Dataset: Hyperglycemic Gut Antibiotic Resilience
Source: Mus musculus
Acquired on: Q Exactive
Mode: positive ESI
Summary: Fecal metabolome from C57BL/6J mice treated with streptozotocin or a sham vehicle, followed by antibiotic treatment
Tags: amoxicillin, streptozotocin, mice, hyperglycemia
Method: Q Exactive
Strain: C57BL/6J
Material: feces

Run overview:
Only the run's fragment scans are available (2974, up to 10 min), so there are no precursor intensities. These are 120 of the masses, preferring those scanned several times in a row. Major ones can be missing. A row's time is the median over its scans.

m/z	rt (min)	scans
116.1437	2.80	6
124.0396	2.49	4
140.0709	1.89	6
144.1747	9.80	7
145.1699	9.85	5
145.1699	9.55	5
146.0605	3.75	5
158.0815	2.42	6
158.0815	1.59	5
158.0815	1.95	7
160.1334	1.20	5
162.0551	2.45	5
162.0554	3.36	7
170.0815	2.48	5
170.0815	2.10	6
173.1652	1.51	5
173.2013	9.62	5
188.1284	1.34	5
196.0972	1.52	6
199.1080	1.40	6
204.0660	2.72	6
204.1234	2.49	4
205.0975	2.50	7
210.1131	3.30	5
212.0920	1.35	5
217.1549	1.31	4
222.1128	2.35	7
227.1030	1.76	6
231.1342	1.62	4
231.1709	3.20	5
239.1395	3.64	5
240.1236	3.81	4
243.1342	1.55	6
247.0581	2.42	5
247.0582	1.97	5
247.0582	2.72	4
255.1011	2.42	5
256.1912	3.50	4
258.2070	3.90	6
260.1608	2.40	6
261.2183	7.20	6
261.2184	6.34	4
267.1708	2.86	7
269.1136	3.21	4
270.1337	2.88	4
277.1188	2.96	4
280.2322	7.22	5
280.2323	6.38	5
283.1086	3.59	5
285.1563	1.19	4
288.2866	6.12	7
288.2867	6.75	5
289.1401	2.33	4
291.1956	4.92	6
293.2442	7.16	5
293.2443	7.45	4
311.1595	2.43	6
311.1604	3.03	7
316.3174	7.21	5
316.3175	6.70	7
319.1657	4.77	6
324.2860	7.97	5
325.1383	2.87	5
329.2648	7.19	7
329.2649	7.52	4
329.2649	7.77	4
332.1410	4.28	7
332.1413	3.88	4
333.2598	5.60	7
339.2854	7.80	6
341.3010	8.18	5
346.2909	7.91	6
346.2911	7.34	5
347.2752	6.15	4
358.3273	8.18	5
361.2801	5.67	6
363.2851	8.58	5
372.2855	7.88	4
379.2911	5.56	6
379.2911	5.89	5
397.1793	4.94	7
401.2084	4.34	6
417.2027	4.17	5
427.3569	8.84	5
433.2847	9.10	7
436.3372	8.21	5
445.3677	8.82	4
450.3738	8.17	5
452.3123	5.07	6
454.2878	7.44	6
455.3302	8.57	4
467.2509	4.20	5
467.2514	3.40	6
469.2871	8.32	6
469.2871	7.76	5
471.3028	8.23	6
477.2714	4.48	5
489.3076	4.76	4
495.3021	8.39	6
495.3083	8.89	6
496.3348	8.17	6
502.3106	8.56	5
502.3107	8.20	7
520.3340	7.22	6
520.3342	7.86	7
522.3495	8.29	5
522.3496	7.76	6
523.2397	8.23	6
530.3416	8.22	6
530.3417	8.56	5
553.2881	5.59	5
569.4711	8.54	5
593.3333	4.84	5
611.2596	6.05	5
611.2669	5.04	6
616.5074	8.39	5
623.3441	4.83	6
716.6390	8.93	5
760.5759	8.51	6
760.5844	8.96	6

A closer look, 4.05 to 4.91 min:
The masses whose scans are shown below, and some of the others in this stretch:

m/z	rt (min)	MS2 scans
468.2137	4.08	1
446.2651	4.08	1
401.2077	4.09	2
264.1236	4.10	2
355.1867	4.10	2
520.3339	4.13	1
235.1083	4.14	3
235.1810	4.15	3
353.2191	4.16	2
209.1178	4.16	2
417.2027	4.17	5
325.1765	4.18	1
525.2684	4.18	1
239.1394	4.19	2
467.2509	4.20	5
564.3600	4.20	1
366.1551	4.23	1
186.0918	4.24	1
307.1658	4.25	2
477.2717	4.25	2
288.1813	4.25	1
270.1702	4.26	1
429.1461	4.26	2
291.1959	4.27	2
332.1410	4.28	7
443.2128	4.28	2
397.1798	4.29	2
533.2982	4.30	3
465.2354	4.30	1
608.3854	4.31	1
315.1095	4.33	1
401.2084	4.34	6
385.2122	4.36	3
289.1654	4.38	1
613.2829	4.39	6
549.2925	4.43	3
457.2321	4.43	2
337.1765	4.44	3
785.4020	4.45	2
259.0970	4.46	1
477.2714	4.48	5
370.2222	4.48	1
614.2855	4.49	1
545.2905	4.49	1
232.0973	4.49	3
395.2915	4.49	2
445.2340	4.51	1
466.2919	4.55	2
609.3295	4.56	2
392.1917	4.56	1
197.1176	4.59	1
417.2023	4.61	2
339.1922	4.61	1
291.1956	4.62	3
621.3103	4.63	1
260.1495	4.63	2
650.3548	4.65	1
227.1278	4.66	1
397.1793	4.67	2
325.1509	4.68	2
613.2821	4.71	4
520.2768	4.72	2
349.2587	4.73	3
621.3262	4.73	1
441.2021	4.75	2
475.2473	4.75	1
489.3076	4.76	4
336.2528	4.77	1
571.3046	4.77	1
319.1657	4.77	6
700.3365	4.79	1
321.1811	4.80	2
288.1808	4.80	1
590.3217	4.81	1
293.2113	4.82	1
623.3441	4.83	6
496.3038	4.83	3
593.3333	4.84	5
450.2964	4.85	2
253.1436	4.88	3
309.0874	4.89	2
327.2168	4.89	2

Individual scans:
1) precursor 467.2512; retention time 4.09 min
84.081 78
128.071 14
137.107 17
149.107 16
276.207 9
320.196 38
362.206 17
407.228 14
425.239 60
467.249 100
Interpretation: Best ion formula, uncertain: C22H35N4O7+. A better scan would help confirm this.
Peaks:
467.249 C22H35N4O7+ (precursor)
425.239 C20H33N4O6+
407.228 C20H31N4O5+
362.206 C19H28N3O4+
320.196 C17H26N3O3+
276.207 C16H26N3O+
149.107 C9H13N2+
137.107 C8H13N2+
128.071 C6H10NO2+
84.081 C5H10N+

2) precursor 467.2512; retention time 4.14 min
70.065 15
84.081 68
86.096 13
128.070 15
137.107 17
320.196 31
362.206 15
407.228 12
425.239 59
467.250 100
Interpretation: Best ion formula, uncertain: C22H35N4O7+. A better scan would help confirm this.
Peaks:
467.250 C22H35N4O7+ (precursor)
425.239 C20H33N4O6+
407.228 C20H31N4O5+
362.206 C19H28N3O4+
320.196 C17H26N3O3+
137.107 C8H13N2+
128.070 C6H10NO2+
86.096 C5H12N+
84.081 C5H10N+
70.065 C4H8N+

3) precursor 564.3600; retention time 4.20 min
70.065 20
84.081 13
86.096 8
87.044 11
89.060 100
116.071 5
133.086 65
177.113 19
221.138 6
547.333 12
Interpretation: Ion formula C24H54NO13+; adduct and structure open. Class: Organooxygen compounds.
Peaks:
547.333 C24H51O13+
221.138 C10H21O5+
177.113 C8H17O4+
133.086 C6H13O3+
89.060 C4H9O2+
87.044 C4H7O2+

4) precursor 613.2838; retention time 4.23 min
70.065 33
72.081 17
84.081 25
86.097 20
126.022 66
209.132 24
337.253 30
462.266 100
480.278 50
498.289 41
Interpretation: Tentatively 3-Sulfocholyltaurine, CC(CCC(=O)NCCS(=O)(=O)O)C1CCC2C3C(O)CC4CC(OS(=O)(=O)O)CCC4(C)C3CC(O)C12C or a related isomer (C26H45NO10S2, [M+NH4]+). Class: Steroids and steroid derivatives.
Peaks:
480.278 C22H42NO10+
126.022 C2H8NO3S+
86.097 C5H12N+
84.081 C5H10N+
72.081 C4H10N+
70.065 C4H8N+
Chance of each structure for C26H45NO10S2 [M+NH4]+:
3-Sulfocholyltaurine, CC(CCC(=O)NCCS(=O)(=O)O)C1CCC2C3C(O)CC4CC(OS(=O)(=O)O)CCC4(C)C3CC(O)C12C (0.26)
CC(CCC(=O)NCCS(=O)(=O)O)C1CCC2C3C(OS(=O)(=O)O)CC4CC(O)CCC4(C)C3CC(O)C12C (0.16)
none of these (0.58)

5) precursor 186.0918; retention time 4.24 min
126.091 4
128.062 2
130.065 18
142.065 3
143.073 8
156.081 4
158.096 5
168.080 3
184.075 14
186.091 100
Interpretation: Formula C12H11NO ([M+H]+), rings plus double bonds: 8. No structure assigned.
Peaks:
186.091 C12H12NO+ (precursor)
168.080 C12H10N+
158.096 C11H12N+
156.081 C11H10N+
143.073 C10H9N+•
142.065 C10H8N+
130.065 C9H8N+
128.062 C10H8+•

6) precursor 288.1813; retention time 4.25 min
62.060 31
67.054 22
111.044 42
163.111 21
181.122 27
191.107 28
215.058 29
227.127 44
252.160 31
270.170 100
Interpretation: C14H26NO5+; most likely C14H25NO5 as [M+H]+. No structure assigned.
Peaks:
270.170 C14H24NO4+
252.160 C14H22NO3+
227.127 C12H19O4+
191.107 C12H15O2+
181.122 C11H17O2+
163.111 C11H15O+
111.044 C6H7O2+
67.054 C5H7+
62.060 C2H8NO+
Chance of each structure for C14H25NO5 [M+H]+:
O=C(O)CCCCCCCC(=O)CCC(=O)NCCO (0.26)
none of these (0.74)

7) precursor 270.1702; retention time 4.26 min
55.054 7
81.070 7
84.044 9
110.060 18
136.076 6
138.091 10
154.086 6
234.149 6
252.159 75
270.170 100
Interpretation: Elutes with scan 6, and the two masses fit one molecule, C14H25NO5, as [M+H]+ there and [M+H-H2O]+ here. So this ion is probably C14H24NO4+.
Peaks:
270.170 C14H24NO4+ (precursor)
252.159 C14H22NO3+
234.149 C14H20NO2+
154.086 C8H12NO2+
138.091 C8H12NO+
136.076 C8H10NO+
110.060 C6H8NO+
84.044 C4H6NO+
81.070 C6H9+
55.054 C4H7+

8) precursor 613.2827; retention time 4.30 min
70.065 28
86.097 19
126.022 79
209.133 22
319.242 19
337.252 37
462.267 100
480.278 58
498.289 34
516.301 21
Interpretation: Tentatively 3-Sulfocholyltaurine, CC(CCC(=O)NCCS(=O)(=O)O)C1CCC2C3C(O)CC4CC(OS(=O)(=O)O)CCC4(C)C3CC(O)C12C or a related isomer (C26H45NO10S2, [M+NH4]+). Class: Steroids and steroid derivatives.
Peaks:
516.301 C26H46NO7S+
480.278 C22H42NO10+
126.022 C2H8NO3S+
86.097 C5H12N+
70.065 C4H8N+
Chance of each structure for C26H45NO10S2 [M+NH4]+:
3-Sulfocholyltaurine, CC(CCC(=O)NCCS(=O)(=O)O)C1CCC2C3C(O)CC4CC(OS(=O)(=O)O)CCC4(C)C3CC(O)C12C (0.26)
CC(CCC(=O)NCCS(=O)(=O)O)C1CCC2C3C(OS(=O)(=O)O)CC4CC(O)CCC4(C)C3CC(O)C12C (0.16)
none of these (0.58)

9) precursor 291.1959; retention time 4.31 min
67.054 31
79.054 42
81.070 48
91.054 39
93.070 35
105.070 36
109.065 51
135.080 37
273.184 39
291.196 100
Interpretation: Losses from the precursor: H2O to 273.184. Small ions: 105.070 C8H9+, 93.070 C7H9+, 91.054 C7H7+, 81.070 C6H9+, 79.054 C6H7+, 67.054 C5H7+.

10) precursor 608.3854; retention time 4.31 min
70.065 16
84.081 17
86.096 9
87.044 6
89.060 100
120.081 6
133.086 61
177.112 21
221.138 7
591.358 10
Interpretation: Ion formula C26H58NO14+; adduct and structure open. Class: Organooxygen compounds.
Peaks:
591.358 C26H55O14+
221.138 C10H21O5+
177.112 C8H17O4+
133.086 C6H13O3+
89.060 C4H9O2+
87.044 C4H7O2+

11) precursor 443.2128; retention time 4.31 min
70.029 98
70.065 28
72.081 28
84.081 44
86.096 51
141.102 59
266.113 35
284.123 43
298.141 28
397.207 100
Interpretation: C19H31N4O8+; most likely C19H30N4O8 as [M+H]+. No structure assigned.
Peaks:
397.207 C18H29N4O6+
298.141 C13H20N3O5+
284.123 C12H18N3O5+
266.113 C12H16N3O4+
141.102 C7H13N2O+
86.096 C5H12N+
84.081 C5H10N+
72.081 C4H10N+
70.065 C4H8N+
70.029 C3H4NO+

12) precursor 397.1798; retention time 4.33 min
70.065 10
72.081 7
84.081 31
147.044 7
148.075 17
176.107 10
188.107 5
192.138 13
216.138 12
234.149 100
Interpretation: Best ion formula, uncertain: C19H29N2O5S+.
Peaks:
234.149 C14H20NO2+
216.138 C14H18NO+
192.138 C12H18NO+
188.107 C12H14NO+
176.107 C11H14NO+
148.075 C9H10NO+
147.044 C9H7O2+
84.081 C5H10N+
72.081 C4H10N+
70.065 C4H8N+

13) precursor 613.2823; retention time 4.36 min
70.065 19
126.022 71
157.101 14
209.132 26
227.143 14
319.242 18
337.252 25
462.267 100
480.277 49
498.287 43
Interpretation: Tentatively 3-Sulfocholyltaurine, CC(CCC(=O)NCCS(=O)(=O)O)C1CCC2C3C(O)CC4CC(OS(=O)(=O)O)CCC4(C)C3CC(O)C12C or a related isomer (C26H45NO10S2, [M+NH4]+). Class: Steroids and steroid derivatives.
Peaks:
227.143 C16H19O+
157.101 C12H13+
126.022 C2H8NO3S+
70.065 C4H8N+
Chance of each structure for C26H45NO10S2 [M+NH4]+:
3-Sulfocholyltaurine, CC(CCC(=O)NCCS(=O)(=O)O)C1CCC2C3C(O)CC4CC(OS(=O)(=O)O)CCC4(C)C3CC(O)C12C (0.26)
CC(CCC(=O)NCCS(=O)(=O)O)C1CCC2C3C(OS(=O)(=O)O)CC4CC(O)CCC4(C)C3CC(O)C12C (0.16)
none of these (0.58)

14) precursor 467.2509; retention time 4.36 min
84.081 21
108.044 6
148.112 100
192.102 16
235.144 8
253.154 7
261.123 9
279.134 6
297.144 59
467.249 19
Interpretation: Best ion formula, uncertain: C22H35N4O7+. Class: Carboxylic acids and derivatives.
Peaks:
467.249 C22H35N4O7+ (precursor)
297.144 C14H21N2O5+
279.134 C14H19N2O4+
261.123 C14H17N2O3+
253.154 C13H21N2O3+
235.144 C13H19N2O2+
192.102 C11H14NO2+
148.112 C10H14N+
108.044 C6H6NO+
84.081 C5H10N+

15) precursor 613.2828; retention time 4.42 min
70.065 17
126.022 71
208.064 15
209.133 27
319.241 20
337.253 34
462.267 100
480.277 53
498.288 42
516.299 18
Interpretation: Tentatively 3-Sulfocholyltaurine, CC(CCC(=O)NCCS(=O)(=O)O)C1CCC2C3C(O)CC4CC(OS(=O)(=O)O)CCC4(C)C3CC(O)C12C or a related isomer (C26H45NO10S2, [M+NH4]+). Class: Steroids and steroid derivatives.
Peaks:
516.299 C26H46NO7S+
208.064 C7H14NO4S+
126.022 C2H8NO3S+
70.065 C4H8N+
Chance of each structure for C26H45NO10S2 [M+NH4]+:
3-Sulfocholyltaurine, CC(CCC(=O)NCCS(=O)(=O)O)C1CCC2C3C(O)CC4CC(OS(=O)(=O)O)CCC4(C)C3CC(O)C12C (0.26)
CC(CCC(=O)NCCS(=O)(=O)O)C1CCC2C3C(OS(=O)(=O)O)CC4CC(O)CCC4(C)C3CC(O)C12C (0.16)
none of these (0.58)

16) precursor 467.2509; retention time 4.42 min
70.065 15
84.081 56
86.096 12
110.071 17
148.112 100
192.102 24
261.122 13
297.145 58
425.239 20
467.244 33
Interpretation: Best ion formula, uncertain: C22H35N4O7+. Class: Carboxylic acids and derivatives.
Peaks:
467.244 C22H35N4O7+ (precursor)
425.239 C20H33N4O6+
297.145 C14H21N2O5+
261.122 C14H17N2O3+
192.102 C11H14NO2+
148.112 C10H14N+
110.071 C5H8N3+
86.096 C5H12N+
84.081 C5H10N+
70.065 C4H8N+

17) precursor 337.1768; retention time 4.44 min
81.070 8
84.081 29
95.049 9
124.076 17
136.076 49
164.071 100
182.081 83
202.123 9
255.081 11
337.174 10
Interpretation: Best ion formula, uncertain: C17H25N2O5+. This ion alone may not settle the call.
Peaks:
337.174 C17H25N2O5+ (precursor)
202.123 C13H16NO+
182.081 C9H12NO3+
164.071 C9H10NO2+
136.076 C8H10NO+
124.076 C7H10NO+
95.049 C6H7O+
84.081 C5H10N+
81.070 C6H9+

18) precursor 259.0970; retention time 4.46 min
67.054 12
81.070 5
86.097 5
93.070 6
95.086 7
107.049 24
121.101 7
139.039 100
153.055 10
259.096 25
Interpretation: Ion formula C15H15O4+; adduct and structure open.
Peaks:
259.096 C15H15O4+ (precursor)
153.055 C8H9O3+
139.039 C7H7O3+
107.049 C7H7O+
95.086 C7H11+
93.070 C7H9+
81.070 C6H9+
67.054 C5H7+

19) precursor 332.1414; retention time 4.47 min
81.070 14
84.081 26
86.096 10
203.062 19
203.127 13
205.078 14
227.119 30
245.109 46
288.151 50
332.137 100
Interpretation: Tentative formulas, best first: C19H23ClNO2+ 0.27. Losses from the precursor: CO2 to 288.151. Small ions: 86.096 C5H12N+, 84.081 C5H10N+, 81.070 C6H9+.

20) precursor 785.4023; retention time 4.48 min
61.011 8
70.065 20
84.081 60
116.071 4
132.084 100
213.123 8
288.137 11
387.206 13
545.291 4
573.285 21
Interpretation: C38H57N8O8S+; most likely C38H56N8O8S as [M+H]+. No structure assigned.
Peaks:
132.084 C6H14NS+
116.071 C5H10NO2+
84.081 C5H10N+
70.065 C4H8N+
61.011 C2H5S+
Chance of each structure for C38H56N8O8S [M+H]+:
CSCCC(C(=O)NC(CCC(N)=O)C(=O)NC(C(=O)NC(Cc1c[nH]c2ccccc12)C(=O)N1CCCC1C(=O)N1CCCC1C(=O)O)C(C)C)N(C)C (in silico) (0.10)
none of these (0.90)

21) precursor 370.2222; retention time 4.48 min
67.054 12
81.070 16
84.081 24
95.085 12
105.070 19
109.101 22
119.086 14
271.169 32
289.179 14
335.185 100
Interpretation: Best ion formula, uncertain: C19H32NO6+.
Peaks:
335.185 C19H27O5+
289.179 C18H25O3+
271.169 C18H23O2+
119.086 C9H11+
109.101 C8H13+
105.070 C8H9+
95.085 C7H11+
81.070 C6H9+
67.054 C5H7+

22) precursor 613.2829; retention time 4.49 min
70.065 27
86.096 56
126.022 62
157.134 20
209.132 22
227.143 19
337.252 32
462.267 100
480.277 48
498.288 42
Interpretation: Tentatively 3-Sulfocholyltaurine, CC(CCC(=O)NCCS(=O)(=O)O)C1CCC2C3C(O)CC4CC(OS(=O)(=O)O)CCC4(C)C3CC(O)C12C or a related isomer (C26H45NO10S2, [M+NH4]+). Class: Steroids and steroid derivatives.
Peaks:
480.277 C22H42NO10+
227.143 C16H19O+
157.134 C8H17N2O+
126.022 C2H8NO3S+
86.096 C5H12N+
70.065 C4H8N+
Chance of each structure for C26H45NO10S2 [M+NH4]+:
3-Sulfocholyltaurine, CC(CCC(=O)NCCS(=O)(=O)O)C1CCC2C3C(O)CC4CC(OS(=O)(=O)O)CCC4(C)C3CC(O)C12C (0.26)
CC(CCC(=O)NCCS(=O)(=O)O)C1CCC2C3C(OS(=O)(=O)O)CC4CC(O)CCC4(C)C3CC(O)C12C (0.16)
none of these (0.58)

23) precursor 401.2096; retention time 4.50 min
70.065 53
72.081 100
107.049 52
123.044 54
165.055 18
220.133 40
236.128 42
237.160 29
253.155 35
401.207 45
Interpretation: Best ion formula, uncertain: C22H29N2O5+. A better scan would help confirm this.
Peaks:
401.207 C22H29N2O5+ (precursor)
253.155 C13H21N2O3+
237.160 C13H21N2O2+
236.128 C13H18NO3+
220.133 C13H18NO2+
165.055 C9H9O3+
123.044 C7H7O2+
107.049 C7H7O+
72.081 C4H10N+
70.065 C4H8N+

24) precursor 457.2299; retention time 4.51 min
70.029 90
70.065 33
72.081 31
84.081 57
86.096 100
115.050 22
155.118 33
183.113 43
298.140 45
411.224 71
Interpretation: Tentative formulas, best first: C20H33N4O8+ 0.57. Top candidate: [M+H]+ of C20H32N4O8. If C20H33N4O8+: peaks explained: 411.224 C19H31N4O6+, 298.140 C13H20N3O5+, 183.113 C9H15N2O2+, 155.118 C8H15N2O+, 115.050 C4H7N2O2+, 86.096 C5H12N+, 84.081 C5H10N+, 72.081 C4H10N+, 70.065 C4H8N+, 70.029 C3H4NO+. Losses from the precursor: CH2O2 to 411.224.

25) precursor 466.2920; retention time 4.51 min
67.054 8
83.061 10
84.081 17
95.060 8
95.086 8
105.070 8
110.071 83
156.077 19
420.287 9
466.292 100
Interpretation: Best ion formula, uncertain: C24H40N3O6+.
Peaks:
466.292 C24H40N3O6+ (precursor)
420.287 C23H38N3O4+
156.077 C6H10N3O2+
110.071 C5H8N3+
105.070 C8H9+
95.086 C7H11+
95.060 C5H7N2+
84.081 C5H10N+
83.061 C4H7N2+
67.054 C5H7+

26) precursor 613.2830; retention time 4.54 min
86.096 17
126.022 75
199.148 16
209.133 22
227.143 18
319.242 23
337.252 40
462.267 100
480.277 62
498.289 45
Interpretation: Tentatively 3-Sulfocholyltaurine, CC(CCC(=O)NCCS(=O)(=O)O)C1CCC2C3C(O)CC4CC(OS(=O)(=O)O)CCC4(C)C3CC(O)C12C or a related isomer (C26H45NO10S2, [M+NH4]+). Class: Steroids and steroid derivatives.
Peaks:
227.143 C16H19O+
199.148 C15H19+
126.022 C2H8NO3S+
86.096 C5H12N+
Chance of each structure for C26H45NO10S2 [M+NH4]+:
3-Sulfocholyltaurine, CC(CCC(=O)NCCS(=O)(=O)O)C1CCC2C3C(O)CC4CC(OS(=O)(=O)O)CCC4(C)C3CC(O)C12C (0.26)
CC(CCC(=O)NCCS(=O)(=O)O)C1CCC2C3C(OS(=O)(=O)O)CC4CC(O)CCC4(C)C3CC(O)C12C (0.16)
none of these (0.58)

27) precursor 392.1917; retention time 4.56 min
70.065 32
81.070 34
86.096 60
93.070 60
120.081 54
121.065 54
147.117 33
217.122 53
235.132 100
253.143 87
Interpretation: Ion formula C17H30NO9+; adduct and structure open. Class: Carboxylic acids and derivatives.
Peaks:
253.143 C14H21O4+
235.132 C14H19O3+
217.122 C14H17O2+
147.117 C11H15+
121.065 C8H9O+
93.070 C7H9+
81.070 C6H9+

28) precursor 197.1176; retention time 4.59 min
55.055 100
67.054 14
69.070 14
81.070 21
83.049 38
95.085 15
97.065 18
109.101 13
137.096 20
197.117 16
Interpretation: Ion formula C11H17O3+; adduct and structure open.
Peaks:
197.117 C11H17O3+ (precursor)
137.096 C9H13O+
109.101 C8H13+
97.065 C6H9O+
95.085 C7H11+
83.049 C5H7O+
81.070 C6H9+
69.070 C5H9+
67.054 C5H7+
55.055 C4H7+

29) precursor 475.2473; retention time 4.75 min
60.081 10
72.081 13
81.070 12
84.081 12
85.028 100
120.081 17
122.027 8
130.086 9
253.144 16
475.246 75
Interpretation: C22H39N2O7S+; most likely C22H38N2O7S as [M+H]+. No structure assigned.
Peaks:
475.246 C22H39N2O7S+ (precursor)
253.144 C14H21O4+
130.086 C6H12NO2+
122.027 C3H8NO2S+
120.081 C8H10N+
85.028 C4H5O2+
84.081 C5H10N+
81.070 C6H9+
72.081 C4H10N+
60.081 C3H10N+
Chance of each structure for C22H38N2O7S [M+H]+:
CCCCCC=CC(CC(=O)OC(CC(=O)[O-])C[N+](C)(C)C)SCC(NC(C)=O)C(=O)O (in silico) (0.15)
none of these (0.85)

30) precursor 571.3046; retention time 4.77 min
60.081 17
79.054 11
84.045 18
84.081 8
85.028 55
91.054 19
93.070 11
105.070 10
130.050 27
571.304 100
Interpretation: Best ion formula, uncertain: C26H48N2NaO8S+. This ion alone may not settle the call.
Peaks:
571.304 C26H48N2NaO8S+ (precursor)
130.050 C5H8NO3+
105.070 C8H9+
93.070 C7H9+
91.054 C7H7+
85.028 C4H5O2+
84.081 C5H10N+
84.045 C4H6NO+
79.054 C6H7+
60.081 C3H10N+

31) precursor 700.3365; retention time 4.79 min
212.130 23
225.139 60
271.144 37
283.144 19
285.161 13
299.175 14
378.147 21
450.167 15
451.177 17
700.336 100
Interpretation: C32H55NNaO12S+; most likely C32H55NO12S as [M+Na]+. No structure assigned. This ion alone may not settle the call.
Peaks:
700.336 C32H55NNaO12S+ (precursor)
450.167 C21H31NaO7S+•

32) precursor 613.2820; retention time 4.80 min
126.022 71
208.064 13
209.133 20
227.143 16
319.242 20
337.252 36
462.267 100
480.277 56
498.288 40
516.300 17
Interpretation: Tentatively 3-Sulfocholyltaurine, CC(CCC(=O)NCCS(=O)(=O)O)C1CCC2C3C(O)CC4CC(OS(=O)(=O)O)CCC4(C)C3CC(O)C12C or a related isomer (C26H45NO10S2, [M+NH4]+). Class: Steroids and steroid derivatives.
Peaks:
516.300 C26H46NO7S+
227.143 C16H19O+
208.064 C7H14NO4S+
126.022 C2H8NO3S+
Chance of each structure for C26H45NO10S2 [M+NH4]+:
3-Sulfocholyltaurine, CC(CCC(=O)NCCS(=O)(=O)O)C1CCC2C3C(O)CC4CC(OS(=O)(=O)O)CCC4(C)C3CC(O)C12C (0.26)
CC(CCC(=O)NCCS(=O)(=O)O)C1CCC2C3C(OS(=O)(=O)O)CC4CC(O)CCC4(C)C3CC(O)C12C (0.16)
none of these (0.58)

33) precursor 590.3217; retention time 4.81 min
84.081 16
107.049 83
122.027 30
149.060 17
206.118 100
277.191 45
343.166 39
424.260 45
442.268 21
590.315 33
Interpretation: Best ion formula, uncertain: C30H50NNaO7P+. The call may need more than this one scan.
Peaks:
590.315 C30H50NNaO7P+ (precursor)
442.268 C21H42NNaO5P+
206.118 C12H16NO2+
149.060 C9H9O2+
107.049 C7H7O+
84.081 C5H10N+

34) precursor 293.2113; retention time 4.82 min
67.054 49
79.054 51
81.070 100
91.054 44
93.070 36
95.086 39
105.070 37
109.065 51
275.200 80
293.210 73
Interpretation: [M+H-2H2O]+ of FA 18:2;O3, C18H32O5; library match, given at the level the spectrum supports. Belongs to fatty acid.
Peaks:
293.210 C18H29O3+ (precursor)
275.200 C18H27O2+
109.065 C7H9O+
105.070 C8H9+
95.086 C7H11+
93.070 C7H9+
91.054 C7H7+
81.070 C6H9+
79.054 C6H7+
67.054 C5H7+

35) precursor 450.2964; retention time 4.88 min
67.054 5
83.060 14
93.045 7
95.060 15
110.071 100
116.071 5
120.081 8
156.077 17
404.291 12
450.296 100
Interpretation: C24H40N3O5+; most likely C24H39N3O5 as [M+H]+. No structure assigned. Class: Carboxylic acids and derivatives.
Peaks:
450.296 C24H40N3O5+ (precursor)
404.291 C23H38N3O3+
156.077 C6H10N3O2+
120.081 C8H10N+
116.071 C5H10NO2+
110.071 C5H8N3+
95.060 C5H7N2+
93.045 C5H5N2+
83.060 C4H7N2+
67.054 C5H7+

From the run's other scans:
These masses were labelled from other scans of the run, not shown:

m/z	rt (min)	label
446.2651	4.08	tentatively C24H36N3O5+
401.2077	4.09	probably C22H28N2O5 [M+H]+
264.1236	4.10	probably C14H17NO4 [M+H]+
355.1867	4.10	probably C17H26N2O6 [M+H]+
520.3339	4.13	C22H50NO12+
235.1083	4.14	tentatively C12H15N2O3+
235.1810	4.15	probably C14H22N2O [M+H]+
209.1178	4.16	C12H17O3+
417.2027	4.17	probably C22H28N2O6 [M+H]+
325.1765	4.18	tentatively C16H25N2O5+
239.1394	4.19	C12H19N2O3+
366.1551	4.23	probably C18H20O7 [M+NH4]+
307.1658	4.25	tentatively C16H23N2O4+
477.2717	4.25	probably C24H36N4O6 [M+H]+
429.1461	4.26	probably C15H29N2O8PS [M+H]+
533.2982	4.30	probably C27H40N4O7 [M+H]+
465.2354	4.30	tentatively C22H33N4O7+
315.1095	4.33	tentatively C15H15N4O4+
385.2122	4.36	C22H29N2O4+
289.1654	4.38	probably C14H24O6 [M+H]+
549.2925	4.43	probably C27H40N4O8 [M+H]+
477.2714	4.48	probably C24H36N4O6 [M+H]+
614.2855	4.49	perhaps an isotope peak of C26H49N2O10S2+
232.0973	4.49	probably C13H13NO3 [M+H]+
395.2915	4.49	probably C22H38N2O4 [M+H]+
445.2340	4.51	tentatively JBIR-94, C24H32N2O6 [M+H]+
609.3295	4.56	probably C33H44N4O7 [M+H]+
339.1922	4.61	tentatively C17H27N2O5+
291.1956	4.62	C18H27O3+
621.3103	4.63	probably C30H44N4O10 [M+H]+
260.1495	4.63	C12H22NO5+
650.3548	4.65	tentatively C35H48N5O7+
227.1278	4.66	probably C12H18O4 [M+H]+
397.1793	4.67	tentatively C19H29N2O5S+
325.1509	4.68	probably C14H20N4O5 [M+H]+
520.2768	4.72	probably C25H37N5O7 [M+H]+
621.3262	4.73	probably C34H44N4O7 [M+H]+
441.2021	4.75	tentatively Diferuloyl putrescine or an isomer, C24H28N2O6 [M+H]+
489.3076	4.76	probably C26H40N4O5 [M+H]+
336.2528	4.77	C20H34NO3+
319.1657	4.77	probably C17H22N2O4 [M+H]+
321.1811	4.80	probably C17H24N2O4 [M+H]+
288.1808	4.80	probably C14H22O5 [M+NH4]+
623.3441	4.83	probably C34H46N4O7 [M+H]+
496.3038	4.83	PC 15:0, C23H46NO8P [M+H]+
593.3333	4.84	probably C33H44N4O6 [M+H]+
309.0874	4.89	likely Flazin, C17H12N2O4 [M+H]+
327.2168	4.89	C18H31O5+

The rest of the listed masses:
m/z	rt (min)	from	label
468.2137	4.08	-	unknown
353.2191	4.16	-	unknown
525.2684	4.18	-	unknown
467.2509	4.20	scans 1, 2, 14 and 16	tentatively C22H35N4O7+
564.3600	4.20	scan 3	C24H54NO13+
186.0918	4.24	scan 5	probably C12H11NO [M+H]+
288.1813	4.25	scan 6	probably C14H25NO5 [M+H]+
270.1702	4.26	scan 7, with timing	probably [M+H-H2O]+ of the molecule that gives 288.1813 (C14H25NO5)
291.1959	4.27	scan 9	unknown
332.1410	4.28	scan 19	unknown
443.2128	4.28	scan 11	probably C19H30N4O8 [M+H]+
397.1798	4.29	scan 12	tentatively C19H29N2O5S+
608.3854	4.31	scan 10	C26H58NO14+
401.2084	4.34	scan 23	tentatively C22H29N2O5+
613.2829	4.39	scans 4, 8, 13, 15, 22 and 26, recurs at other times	tentatively 3-Sulfocholyltaurine or an isomer, C26H45NO10S2 [M+NH4]+ (perhaps background, or a peak's tail)
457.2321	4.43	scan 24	unknown
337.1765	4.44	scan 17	tentatively C17H25N2O5+
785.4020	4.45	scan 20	probably C38H56N8O8S [M+H]+
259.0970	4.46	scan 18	C15H15O4+
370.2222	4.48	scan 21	tentatively C19H32NO6+
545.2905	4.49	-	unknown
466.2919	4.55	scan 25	tentatively C24H40N3O6+
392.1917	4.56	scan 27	C17H30NO9+
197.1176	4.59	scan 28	C11H17O3+
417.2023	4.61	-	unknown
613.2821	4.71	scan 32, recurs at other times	tentatively 3-Sulfocholyltaurine or an isomer, C26H45NO10S2 [M+NH4]+ (perhaps background, or a peak's tail)
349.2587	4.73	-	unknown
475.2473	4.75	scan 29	probably C22H38N2O7S [M+H]+
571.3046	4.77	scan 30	tentatively C26H48N2NaO8S+
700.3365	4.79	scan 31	probably C32H55NO12S [M+Na]+
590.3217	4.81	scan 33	tentatively C30H50NNaO7P+
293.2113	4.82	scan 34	putatively FA 18:2;O3, C18H32O5 [M+H-2H2O]+
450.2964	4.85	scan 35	probably C24H39N3O5 [M+H]+
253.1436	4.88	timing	probably [M+H-H2O]+ of the molecule that gives 288.1808 (C14H22O5)

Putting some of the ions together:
- At 4.25 min, 2 masses probably come from one molecule, C14H25NO5: 288.1813 [M+H]+ and 270.1702 [M+H-H2O]+.
- At 4.80 min, 2 masses probably come from one molecule, C14H22O5: 288.1808 [M+NH4]+ and 253.1436 [M+H-H2O]+.